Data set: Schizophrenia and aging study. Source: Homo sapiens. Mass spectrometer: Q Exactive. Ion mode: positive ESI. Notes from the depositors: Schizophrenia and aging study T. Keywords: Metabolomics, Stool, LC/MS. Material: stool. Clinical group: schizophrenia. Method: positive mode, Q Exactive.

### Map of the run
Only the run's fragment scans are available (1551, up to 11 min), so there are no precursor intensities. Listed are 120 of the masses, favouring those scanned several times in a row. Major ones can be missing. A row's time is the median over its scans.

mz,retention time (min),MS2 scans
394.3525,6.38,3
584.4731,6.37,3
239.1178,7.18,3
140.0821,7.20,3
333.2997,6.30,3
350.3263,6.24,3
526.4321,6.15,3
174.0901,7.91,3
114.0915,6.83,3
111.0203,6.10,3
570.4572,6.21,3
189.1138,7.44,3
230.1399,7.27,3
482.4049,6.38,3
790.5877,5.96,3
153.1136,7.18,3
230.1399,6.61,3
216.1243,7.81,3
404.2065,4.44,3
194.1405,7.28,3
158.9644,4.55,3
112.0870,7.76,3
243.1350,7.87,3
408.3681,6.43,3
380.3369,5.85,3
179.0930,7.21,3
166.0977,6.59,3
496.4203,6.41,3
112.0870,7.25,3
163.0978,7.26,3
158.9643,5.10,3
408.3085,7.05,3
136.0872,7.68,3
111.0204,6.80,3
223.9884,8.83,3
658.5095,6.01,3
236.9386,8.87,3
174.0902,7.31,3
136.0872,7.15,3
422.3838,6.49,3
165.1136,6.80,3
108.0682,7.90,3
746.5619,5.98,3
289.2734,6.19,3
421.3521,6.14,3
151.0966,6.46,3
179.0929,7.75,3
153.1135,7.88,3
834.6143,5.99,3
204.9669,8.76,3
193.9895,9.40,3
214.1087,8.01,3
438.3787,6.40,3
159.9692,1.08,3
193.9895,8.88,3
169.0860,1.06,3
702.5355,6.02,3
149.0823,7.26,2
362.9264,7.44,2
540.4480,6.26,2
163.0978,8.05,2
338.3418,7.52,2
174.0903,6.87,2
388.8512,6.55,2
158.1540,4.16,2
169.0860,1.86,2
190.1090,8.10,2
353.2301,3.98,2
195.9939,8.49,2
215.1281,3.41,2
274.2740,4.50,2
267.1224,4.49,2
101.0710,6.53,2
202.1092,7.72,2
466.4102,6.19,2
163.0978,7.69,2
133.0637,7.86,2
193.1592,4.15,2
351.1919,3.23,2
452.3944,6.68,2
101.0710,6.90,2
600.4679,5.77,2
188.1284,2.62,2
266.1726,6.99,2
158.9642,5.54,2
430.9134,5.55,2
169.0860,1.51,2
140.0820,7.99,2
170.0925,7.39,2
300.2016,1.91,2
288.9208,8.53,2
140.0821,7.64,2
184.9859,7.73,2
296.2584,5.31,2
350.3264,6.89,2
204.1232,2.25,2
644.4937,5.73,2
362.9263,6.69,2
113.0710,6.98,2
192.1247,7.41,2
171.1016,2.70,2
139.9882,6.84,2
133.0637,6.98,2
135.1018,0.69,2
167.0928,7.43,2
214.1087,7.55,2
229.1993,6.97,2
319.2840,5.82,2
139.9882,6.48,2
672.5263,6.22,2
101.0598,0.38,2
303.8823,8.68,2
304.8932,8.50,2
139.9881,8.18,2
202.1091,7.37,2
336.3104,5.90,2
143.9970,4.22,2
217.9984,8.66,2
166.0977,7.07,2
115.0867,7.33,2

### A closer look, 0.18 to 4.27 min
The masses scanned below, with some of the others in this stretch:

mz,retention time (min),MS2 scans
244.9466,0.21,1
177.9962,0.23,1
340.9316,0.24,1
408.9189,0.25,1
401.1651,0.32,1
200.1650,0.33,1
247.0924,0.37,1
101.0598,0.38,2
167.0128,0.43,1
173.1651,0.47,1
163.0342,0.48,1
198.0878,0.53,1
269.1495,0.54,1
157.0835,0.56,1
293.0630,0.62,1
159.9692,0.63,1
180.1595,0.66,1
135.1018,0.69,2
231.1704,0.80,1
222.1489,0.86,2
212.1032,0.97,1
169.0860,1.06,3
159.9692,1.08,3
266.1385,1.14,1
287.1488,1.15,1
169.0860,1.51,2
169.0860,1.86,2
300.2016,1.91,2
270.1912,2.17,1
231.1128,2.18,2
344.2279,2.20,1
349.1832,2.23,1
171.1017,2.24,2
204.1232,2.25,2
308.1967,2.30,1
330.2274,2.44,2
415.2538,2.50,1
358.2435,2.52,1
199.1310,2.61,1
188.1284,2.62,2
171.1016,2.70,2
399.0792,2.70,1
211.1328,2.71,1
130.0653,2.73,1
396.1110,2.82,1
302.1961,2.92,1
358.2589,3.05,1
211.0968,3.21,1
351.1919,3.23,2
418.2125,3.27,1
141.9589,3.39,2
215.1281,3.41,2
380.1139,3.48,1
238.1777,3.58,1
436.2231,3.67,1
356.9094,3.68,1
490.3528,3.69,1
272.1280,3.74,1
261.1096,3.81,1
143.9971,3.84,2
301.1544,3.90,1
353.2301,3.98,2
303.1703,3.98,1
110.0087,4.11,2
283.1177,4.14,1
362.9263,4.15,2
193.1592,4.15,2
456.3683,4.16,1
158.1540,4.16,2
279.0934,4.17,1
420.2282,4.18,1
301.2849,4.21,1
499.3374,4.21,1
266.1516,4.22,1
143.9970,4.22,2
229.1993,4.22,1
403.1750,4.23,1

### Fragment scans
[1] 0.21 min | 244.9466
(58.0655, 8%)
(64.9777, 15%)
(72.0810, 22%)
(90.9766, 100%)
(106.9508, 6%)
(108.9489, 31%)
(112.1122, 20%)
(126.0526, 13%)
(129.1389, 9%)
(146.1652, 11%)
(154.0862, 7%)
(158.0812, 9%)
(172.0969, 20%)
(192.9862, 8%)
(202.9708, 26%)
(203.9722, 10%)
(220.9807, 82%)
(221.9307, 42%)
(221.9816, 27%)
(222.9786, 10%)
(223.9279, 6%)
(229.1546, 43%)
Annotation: Likely inorganic or metal-containing ion. A better scan would help confirm this. (p = 0.78)

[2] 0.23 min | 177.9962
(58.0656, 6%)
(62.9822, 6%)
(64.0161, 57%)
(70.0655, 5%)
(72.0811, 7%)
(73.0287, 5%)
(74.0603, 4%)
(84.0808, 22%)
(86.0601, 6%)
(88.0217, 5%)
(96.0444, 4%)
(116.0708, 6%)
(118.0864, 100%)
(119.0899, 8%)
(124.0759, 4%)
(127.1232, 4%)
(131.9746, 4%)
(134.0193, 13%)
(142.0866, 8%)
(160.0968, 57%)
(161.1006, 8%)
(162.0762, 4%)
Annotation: No confident formula. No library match.

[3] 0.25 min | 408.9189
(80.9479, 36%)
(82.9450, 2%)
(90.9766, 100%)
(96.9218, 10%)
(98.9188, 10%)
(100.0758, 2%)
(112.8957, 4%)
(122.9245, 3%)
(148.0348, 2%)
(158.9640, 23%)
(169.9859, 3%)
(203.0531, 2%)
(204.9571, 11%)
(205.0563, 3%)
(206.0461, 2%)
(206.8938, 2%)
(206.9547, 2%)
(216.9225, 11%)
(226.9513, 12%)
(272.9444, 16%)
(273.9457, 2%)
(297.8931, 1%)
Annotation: Likely inorganic or metal-containing ion. (p = 0.80)

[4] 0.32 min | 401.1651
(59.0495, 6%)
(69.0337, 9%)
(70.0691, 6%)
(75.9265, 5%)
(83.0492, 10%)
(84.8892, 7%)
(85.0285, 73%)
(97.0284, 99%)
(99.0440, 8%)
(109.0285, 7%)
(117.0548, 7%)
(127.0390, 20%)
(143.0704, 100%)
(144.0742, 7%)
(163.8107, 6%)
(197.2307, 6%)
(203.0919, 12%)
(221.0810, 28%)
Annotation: C15H29O12+; most likely C15H28O12 as [M+H]+. No structure assigned. (p = 0.89).
Fragment ions: 59.0495 = C3H7O+ | 69.0337 = C4H5O+ | 83.0492 = C5H7O+ | 85.0285 = C4H5O2+ | 97.0284 = C5H5O2+ | 99.0440 = C5H7O2+ | 109.0285 = C6H5O2+ | 117.0548 = C5H9O3+ | 127.0390 = C6H7O3+ | 143.0704 = C7H11O3+ | 203.0919 = C9H15O5+ | 221.0810 = C12H13O4+

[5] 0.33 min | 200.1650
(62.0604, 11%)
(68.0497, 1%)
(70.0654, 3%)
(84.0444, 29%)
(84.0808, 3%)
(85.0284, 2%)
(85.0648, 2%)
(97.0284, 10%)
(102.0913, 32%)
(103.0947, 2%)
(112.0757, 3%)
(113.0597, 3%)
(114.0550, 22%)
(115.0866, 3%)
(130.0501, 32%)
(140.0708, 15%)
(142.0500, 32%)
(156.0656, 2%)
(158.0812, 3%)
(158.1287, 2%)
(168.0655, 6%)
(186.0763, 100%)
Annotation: Fragments with one fitting formula: 114.0550 C5H8NO2+, 102.0913 C5H12NO+, 84.0444 C4H6NO+, 62.0604 C2H8NO+. Often a marker: 84.0444 (glutamate or glutamine fragment); isomers are possible. No confident formula. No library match.

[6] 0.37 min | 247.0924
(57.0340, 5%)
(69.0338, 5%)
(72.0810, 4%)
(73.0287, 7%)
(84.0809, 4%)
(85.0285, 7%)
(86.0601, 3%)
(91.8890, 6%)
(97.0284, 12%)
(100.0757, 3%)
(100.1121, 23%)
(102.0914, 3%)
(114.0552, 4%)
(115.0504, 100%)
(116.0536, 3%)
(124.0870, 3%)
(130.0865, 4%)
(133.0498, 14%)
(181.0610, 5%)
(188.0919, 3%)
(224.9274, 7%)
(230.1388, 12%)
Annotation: [M+H]+ of C9H14N2O6, probably 5,6-Dihydrouridine, O=C1CCN(C2OC(CO)C(O)C2O)C(=O)N1. (p = 0.75).
Fragment ions: 57.0340 = C3H5O+ | 69.0338 = C4H5O+ | 73.0287 = C3H5O2+ | 85.0285 = C4H5O2+ | 97.0284 = C5H5O2+ | 100.1121 = C6H14N+ | 114.0552 = C5H8NO2+ | 115.0504 = C4H7N2O2+ (piece *N1CCC(=O)NC1=O) | 133.0498 = C5H9O4+ (piece *C1OC(CO)C(O)C1O) | 181.0610 = C8H9N2O3+
Candidates for C9H14N2O6 [M+H]+, with the chance of each: 5,6-Dihydrouridine, O=C1CCN(C2OC(CO)C(O)C2O)C(=O)N1 (0.75) | O=C1CN(C2OC(CO)C(O)C2O)C(=O)CN1 (0.05) | O=C1CCNC(=O)N1C1OC(CO)C(O)C1O (0.03) | not listed (0.17)

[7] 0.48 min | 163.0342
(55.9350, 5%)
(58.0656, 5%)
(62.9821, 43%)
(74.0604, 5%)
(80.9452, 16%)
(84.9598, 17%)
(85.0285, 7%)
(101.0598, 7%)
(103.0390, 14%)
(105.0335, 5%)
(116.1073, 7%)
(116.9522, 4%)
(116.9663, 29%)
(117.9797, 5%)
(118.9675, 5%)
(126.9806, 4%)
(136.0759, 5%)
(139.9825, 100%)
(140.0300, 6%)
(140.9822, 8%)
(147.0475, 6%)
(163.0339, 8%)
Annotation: Likely inorganic or metal-containing ion. (p = 0.80)

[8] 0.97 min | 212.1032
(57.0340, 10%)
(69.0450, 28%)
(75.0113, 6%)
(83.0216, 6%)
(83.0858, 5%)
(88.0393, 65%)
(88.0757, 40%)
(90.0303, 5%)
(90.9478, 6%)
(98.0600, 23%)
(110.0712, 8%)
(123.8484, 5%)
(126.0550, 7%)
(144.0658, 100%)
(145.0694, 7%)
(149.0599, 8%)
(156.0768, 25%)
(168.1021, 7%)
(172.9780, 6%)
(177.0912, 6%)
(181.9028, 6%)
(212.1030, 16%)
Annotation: C9H14N3O3+; most likely C9H13N3O3 as [M+H]+. No structure assigned. (p = 0.84).
Fragment ions: 57.0340 = C3H5O+ | 69.0450 = C3H5N2+ | 83.0858 = C6H11+ | 88.0393 = C3H6NO2+ | 88.0757 = C4H10NO+ | 98.0600 = C5H8NO+ | 110.0712 = C5H8N3+ | 126.0550 = C6H8NO2+ loss of C3H6N2O | 144.0658 = C6H10NO3+ loss of C3H4N2 | 156.0768 = C6H10N3O2+ loss of C3H4O | 212.1030 = precursor

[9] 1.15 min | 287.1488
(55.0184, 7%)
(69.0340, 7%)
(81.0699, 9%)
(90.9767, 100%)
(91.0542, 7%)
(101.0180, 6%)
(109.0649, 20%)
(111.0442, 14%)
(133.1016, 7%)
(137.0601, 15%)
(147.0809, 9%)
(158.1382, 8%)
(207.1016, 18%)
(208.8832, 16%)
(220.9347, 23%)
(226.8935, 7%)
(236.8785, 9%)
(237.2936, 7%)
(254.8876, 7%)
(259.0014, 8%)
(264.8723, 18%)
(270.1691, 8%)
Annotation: Best ion formula, uncertain: C14H23O6+. Another ion of the same compound would help confirm this. Much of the strong signal is not assigned to this ion.

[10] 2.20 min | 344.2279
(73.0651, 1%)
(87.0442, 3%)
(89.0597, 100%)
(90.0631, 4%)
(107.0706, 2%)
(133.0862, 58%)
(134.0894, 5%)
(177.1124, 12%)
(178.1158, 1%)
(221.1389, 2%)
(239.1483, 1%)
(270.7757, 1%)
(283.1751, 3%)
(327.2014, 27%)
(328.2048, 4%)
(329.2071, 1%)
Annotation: Best structure, with high confidence: heptaethylene glycol, OCCOCCOCCOCCOCCOCCOCCO (C14H30O8, [M+NH4]+). (p = 0.96). Class: Organooxygen compounds.
Fragment ions: 89.0597 = C4H9O2+ (piece *CCOCCO) | 133.0862 = C6H13O3+ (piece *CCOCCOCCO) | 177.1124 = C8H17O4+ (piece *CCOCCOCCOCCO) | 327.2014 = C14H31O8+ loss of NH3
Candidates for C14H30O8 [M+NH4]+, with the chance of each: heptaethylene glycol, OCCOCCOCCOCCOCCOCCOCCO (0.96) | not listed (0.04)

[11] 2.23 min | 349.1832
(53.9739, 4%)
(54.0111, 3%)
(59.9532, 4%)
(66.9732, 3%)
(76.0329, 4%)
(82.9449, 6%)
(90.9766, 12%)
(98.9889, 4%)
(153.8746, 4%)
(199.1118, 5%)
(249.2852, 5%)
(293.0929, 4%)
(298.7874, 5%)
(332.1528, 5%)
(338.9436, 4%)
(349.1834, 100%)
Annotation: Elutes with scan 10, and the two masses fit one molecule, C14H30O8, as [M+NH4]+ there and [M+Na]+ here. That would make the ion C14H30NaO8+.

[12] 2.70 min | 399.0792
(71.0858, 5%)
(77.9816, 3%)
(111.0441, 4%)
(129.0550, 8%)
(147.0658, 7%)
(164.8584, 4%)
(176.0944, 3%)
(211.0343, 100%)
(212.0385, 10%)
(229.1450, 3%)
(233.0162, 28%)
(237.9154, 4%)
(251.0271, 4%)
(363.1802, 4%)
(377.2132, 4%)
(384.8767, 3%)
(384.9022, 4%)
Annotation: Fragments with one fitting formula: 147.0658 C6H11O4+, 129.0550 C6H9O3+. No confident formula. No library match.

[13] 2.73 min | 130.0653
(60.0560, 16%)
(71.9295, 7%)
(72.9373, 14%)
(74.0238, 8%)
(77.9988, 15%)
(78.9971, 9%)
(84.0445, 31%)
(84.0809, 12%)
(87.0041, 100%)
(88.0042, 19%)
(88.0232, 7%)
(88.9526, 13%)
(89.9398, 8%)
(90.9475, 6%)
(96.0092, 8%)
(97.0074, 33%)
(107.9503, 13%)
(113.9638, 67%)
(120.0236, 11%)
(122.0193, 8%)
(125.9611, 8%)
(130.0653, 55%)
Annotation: Best ion formula, uncertain: C9H8N+. Another ion of the same compound would help confirm this. Much of the strong signal is not assigned to this ion.

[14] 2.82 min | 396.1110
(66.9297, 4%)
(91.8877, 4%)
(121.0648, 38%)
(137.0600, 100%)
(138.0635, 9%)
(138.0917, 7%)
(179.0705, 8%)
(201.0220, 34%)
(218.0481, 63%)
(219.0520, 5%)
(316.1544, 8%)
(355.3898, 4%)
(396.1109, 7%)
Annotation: Candidate ion formulas, none certain: C18H22NO7S+, score 0.57. If C18H22NO7S+: assigned ions: 316.1544 C18H22NO4+, 218.0481 C8H12NO4S+, 201.0220 C8H9O4S+, 179.0705 C10H11O3+, 138.0917 C8H12NO+, 137.0600 C8H9O2+, 121.0648 C8H9O+. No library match.

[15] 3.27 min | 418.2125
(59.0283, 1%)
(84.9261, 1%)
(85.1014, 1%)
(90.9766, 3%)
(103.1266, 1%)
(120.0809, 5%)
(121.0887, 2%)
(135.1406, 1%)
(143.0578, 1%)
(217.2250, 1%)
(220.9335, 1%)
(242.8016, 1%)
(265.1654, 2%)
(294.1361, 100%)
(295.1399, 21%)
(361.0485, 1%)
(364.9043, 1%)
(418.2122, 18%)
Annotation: Fragments with one fitting formula: 120.0809 C8H10N+. Candidate ion formulas, none certain: C25H28N3O3+, score 0.27. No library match.

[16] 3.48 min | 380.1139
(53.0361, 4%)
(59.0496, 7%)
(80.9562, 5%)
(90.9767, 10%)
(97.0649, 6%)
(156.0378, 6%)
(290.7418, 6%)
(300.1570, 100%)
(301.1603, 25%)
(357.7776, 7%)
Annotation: Best ion formula, uncertain: C16H23NNaO6S+. (p = 0.78).
Fragment ions: 59.0496 = C3H7O+ | 97.0649 = C6H9O+ | 300.1570 = C16H23NNaO3+ loss of SO3

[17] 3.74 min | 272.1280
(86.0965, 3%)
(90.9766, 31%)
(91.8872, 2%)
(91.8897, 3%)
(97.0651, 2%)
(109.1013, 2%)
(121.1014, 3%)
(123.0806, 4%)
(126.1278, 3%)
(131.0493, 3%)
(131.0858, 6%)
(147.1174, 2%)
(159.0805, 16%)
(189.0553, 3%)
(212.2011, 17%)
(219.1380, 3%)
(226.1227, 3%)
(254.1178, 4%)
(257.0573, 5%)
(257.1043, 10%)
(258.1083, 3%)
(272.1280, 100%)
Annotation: C16H18NO3+; most likely C16H17NO3 as [M+H]+. No structure assigned.

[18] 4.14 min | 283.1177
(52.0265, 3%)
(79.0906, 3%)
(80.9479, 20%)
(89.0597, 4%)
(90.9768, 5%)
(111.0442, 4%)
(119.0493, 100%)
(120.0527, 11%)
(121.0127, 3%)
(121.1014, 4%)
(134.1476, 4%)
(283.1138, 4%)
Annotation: C14H19O6+; most likely C14H18O6 as [M+H]+. No structure assigned. (p = 0.80).
Fragment ions: 89.0597 = C4H9O2+ | 119.0493 = C8H7O+ | 121.1014 = C9H13+

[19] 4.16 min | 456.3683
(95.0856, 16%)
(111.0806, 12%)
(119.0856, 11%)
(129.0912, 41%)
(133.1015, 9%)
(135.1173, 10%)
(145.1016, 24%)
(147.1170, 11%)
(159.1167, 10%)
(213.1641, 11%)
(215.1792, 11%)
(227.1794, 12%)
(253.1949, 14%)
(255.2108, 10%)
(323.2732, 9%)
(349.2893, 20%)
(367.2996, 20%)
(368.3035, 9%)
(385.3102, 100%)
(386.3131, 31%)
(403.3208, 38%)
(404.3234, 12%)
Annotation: Tentatively CC(O)C(O)CCC(C)C1CCC2C3C(O)CC4CC(O)CCC4(C)C3CC(O)C12C or a related isomer (C26H46O5, [M+NH4]+). (p = 0.52). Class: Steroids and steroid derivatives.
Fragment ions: 95.0856 = C7H11+ | 111.0806 = C7H11O+ | 119.0856 = C9H11+ | 129.0912 = C7H13O2+ | 133.1015 = C10H13+ | 135.1173 = C10H15+ | 145.1016 = C11H13+ | 147.1170 = C11H15+ | 159.1167 = C12H15+ | 213.1641 = C16H21+ | 215.1792 = C16H23+ | 227.1794 = C17H23+ | 323.2732 = C24H35+ | 367.2996 = C26H39O+ | 385.3102 = C26H41O2+ | 403.3208 = C26H43O3+ loss of 2 H2O + NH3
Candidates for C26H46O5 [M+NH4]+, with the chance of each: CC(O)C(O)CCC(C)C1CCC2C3C(O)CC4CC(O)CCC4(C)C3CC(O)C12C (0.22) | CC(CCC(O)CCO)C1CCC2C3C(O)CC4CC(O)CCC4(C)C3CC(O)C12C (0.13) | not listed (0.65)

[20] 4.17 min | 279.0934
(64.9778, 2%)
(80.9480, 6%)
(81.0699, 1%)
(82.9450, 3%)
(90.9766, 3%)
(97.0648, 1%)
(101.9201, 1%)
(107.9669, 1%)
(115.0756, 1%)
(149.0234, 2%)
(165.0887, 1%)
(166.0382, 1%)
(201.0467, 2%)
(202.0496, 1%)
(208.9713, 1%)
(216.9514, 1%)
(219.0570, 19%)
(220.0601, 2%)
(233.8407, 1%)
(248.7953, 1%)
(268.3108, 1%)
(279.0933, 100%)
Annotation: Best ion formula, uncertain: C18H16OP+.

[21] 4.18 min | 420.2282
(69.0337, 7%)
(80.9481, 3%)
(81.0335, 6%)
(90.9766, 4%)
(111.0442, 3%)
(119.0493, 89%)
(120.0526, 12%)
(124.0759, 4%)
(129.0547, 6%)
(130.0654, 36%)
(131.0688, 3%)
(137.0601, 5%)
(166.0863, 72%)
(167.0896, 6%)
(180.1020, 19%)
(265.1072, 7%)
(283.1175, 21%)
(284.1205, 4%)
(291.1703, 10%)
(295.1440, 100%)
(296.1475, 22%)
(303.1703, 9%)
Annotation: Best ion formula, uncertain: C25H30N3O3+. (p = 0.53).
Fragment ions: 69.0337 = C4H5O+ | 81.0335 = C5H5O+ | 119.0493 = C8H7O+ | 129.0547 = C6H9O3+ | 130.0654 = C9H8N+ | 137.0601 = C8H9O2+ | 166.0863 = C9H12NO2+ | 180.1020 = C10H14NO2+ | 291.1703 = C16H23N2O3+ | 295.1440 = C18H19N2O2+ | 303.1703 = C17H23N2O3+

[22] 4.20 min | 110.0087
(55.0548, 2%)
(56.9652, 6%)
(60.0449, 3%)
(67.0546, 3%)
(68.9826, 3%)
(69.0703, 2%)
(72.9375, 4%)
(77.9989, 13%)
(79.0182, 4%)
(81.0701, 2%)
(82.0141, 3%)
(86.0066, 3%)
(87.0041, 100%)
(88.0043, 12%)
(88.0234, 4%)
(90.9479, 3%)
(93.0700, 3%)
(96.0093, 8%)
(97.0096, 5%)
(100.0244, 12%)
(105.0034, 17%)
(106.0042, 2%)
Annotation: Likely magnesium adduct ion: MgC3H4NO2+. (p = 0.94)

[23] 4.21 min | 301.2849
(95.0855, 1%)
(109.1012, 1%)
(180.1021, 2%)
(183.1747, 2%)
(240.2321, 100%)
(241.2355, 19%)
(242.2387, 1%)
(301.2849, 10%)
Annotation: [M+H]+ of C17H36N2O2; probably lauramidopropyl dimethylamine oxide, CCCCCCCCCCCC(=O)NCCC[N+](C)(C)[O-] or a near isomer. (p = 0.76).
Fragment ions: 240.2321 = C15H30NO+ loss of C2H7NO | 301.2849 = precursor

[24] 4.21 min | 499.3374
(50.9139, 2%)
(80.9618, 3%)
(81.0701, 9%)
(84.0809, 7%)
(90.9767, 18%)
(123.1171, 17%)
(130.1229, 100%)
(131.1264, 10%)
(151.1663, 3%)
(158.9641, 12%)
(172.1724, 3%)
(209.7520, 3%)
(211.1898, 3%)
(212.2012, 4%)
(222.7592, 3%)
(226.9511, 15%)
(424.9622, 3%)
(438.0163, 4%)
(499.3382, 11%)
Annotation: Fragments with one fitting formula: 130.1229 C7H16NO+, 123.1171 C9H15+, 84.0809 C5H10N+, 81.0701 C6H9+. Candidate ion formulas, none certain: C26H47N2O7+, score 0.20. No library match.

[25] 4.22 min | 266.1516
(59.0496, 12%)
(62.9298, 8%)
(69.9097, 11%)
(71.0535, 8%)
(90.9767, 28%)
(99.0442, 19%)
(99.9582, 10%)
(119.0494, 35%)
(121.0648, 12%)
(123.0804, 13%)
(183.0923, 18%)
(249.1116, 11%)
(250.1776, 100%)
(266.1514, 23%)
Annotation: Best ion formula, uncertain: C13H25KNO2+. Another ion of the same compound would help confirm this.

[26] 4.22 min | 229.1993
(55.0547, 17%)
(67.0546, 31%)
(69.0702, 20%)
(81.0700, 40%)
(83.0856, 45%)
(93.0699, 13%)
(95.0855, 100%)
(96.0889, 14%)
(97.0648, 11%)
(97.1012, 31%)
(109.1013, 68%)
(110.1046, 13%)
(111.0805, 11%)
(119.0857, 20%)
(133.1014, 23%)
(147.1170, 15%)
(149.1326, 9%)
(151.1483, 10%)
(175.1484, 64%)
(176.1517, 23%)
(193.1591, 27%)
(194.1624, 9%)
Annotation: The ion is C13H26NO2+. The selected precursor is its M+1 isotope peak. (p = 0.98)

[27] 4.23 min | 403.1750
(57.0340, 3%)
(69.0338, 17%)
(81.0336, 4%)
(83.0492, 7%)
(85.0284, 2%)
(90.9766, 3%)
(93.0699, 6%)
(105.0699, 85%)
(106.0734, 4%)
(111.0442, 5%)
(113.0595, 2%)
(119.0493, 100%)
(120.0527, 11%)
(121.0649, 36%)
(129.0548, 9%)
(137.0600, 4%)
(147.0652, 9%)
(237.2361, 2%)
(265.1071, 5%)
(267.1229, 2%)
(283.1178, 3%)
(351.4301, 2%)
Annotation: C22H27O7+; most likely C22H26O7 as [M+H]+. No structure assigned. (p = 0.77).
Fragment ions: 69.0338 = C4H5O+ | 83.0492 = C5H7O+ | 93.0699 = C7H9+ | 105.0699 = C8H9+ | 111.0442 = C6H7O2+ | 119.0493 = C8H7O+ | 121.0649 = C8H9O+ | 129.0548 = C6H9O3+ | 147.0652 = C6H11O4+ | 265.1071 = C14H17O5+
Candidates for C22H26O7 [M+H]+, with the chance of each: Cc1ccc(C2OC3COC(c4ccc(CO)cc4)OC3C(C(O)CO)O2)cc1 (in silico) (0.15) | not listed (0.85)

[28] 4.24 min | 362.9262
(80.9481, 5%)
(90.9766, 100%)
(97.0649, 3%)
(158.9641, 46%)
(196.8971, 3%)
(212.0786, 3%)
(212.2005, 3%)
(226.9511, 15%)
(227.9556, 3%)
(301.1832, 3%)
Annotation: Likely salt cluster ion. (p = 0.94)

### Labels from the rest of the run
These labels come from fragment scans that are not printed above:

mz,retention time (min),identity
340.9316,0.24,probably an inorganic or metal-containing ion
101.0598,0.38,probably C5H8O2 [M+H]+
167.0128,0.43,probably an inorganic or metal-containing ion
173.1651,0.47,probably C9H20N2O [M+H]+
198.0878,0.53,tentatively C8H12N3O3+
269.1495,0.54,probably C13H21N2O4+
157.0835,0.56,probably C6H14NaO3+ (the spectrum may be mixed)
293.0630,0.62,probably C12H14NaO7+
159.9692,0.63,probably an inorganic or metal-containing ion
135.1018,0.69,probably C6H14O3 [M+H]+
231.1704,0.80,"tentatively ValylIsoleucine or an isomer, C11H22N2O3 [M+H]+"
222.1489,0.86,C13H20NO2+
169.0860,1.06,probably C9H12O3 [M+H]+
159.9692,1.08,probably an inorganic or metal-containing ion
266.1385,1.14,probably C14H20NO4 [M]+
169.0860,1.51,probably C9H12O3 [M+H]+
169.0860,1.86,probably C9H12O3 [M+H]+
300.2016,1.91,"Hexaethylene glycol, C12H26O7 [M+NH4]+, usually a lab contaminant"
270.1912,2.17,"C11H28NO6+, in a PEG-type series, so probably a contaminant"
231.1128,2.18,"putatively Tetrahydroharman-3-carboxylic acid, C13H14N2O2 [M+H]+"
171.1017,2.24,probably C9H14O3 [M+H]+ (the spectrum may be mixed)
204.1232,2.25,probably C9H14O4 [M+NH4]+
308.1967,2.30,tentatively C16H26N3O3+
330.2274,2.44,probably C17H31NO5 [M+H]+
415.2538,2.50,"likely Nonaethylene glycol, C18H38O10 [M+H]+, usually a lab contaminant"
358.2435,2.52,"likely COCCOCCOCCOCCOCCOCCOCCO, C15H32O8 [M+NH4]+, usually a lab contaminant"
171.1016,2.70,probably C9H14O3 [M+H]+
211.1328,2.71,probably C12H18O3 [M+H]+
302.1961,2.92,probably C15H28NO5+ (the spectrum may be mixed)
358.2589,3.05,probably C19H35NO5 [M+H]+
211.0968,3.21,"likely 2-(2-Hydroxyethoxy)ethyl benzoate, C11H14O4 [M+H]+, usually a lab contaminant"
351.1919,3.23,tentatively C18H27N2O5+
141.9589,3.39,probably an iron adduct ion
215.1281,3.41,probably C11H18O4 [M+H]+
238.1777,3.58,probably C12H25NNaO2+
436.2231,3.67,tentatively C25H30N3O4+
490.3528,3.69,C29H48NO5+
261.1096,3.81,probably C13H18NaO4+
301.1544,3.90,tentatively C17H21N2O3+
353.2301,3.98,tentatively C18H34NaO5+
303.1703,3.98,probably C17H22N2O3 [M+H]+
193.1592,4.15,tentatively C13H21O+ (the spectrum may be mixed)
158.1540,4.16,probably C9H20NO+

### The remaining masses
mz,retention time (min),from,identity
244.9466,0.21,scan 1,probably an inorganic or metal-containing ion
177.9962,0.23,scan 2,unknown
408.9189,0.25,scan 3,probably an inorganic or metal-containing ion
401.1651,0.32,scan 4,probably C15H28O12 [M+H]+
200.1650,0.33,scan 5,unknown
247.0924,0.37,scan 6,"likely 5,6-Dihydrouridine, C9H14N2O6 [M+H]+"
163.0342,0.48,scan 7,probably an inorganic or metal-containing ion
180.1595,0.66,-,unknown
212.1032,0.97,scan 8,probably C9H13N3O3 [M+H]+
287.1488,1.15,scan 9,tentatively C14H23O6+ (the spectrum may be mixed)
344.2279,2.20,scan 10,"heptaethylene glycol, C14H30O8 [M+NH4]+, usually a lab contaminant"
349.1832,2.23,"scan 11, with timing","probably [M+Na]+ of the molecule that gives 344.2279 (heptaethylene glycol), usually a lab contaminant"
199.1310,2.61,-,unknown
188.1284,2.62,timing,probably [M+NH4]+ of the molecule that gives 171.1016 (C9H14O3)
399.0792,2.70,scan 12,unknown
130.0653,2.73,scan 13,tentatively C9H8N+ (the spectrum may be mixed)
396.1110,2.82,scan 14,unknown
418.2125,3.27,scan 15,unknown
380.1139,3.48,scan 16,tentatively C16H23NNaO6S+
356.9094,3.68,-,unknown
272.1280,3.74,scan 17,probably C16H17NO3 [M+H]+
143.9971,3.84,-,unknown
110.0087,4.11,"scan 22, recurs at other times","probably a magnesium adduct ion (perhaps background, or a peak's tail)"
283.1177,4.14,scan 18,probably C14H18O6 [M+H]+
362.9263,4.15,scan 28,probably a salt cluster ion
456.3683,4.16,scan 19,"tentatively CC(O)C(O)CCC(C)C1CCC2C3C(O)CC4CC(O)CCC4(C)C3CC(O)C12C or an isomer, C26H46O5 [M+NH4]+"
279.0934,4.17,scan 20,tentatively C18H16OP+
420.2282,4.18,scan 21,tentatively C25H30N3O3+
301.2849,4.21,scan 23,"likely lauramidopropyl dimethylamine oxide or an isomer, C17H36N2O2 [M+H]+, usually a lab contaminant"
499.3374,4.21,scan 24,unknown
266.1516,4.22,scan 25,tentatively C13H25KNO2+
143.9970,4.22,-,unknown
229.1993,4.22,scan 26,perhaps an isotope peak of C13H26NO2+
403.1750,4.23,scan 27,probably C22H26O7 [M+H]+

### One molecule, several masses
- At 2.20 min, 2 masses probably come from one molecule, heptaethylene glycol (C14H30O8), usually a lab contaminant: 344.2279 [M+NH4]+ and 349.1832 [M+Na]+.
- At 2.70 min, 2 masses probably come from one molecule, C9H14O3: 171.1016 [M+H]+ and 188.1284 [M+NH4]+.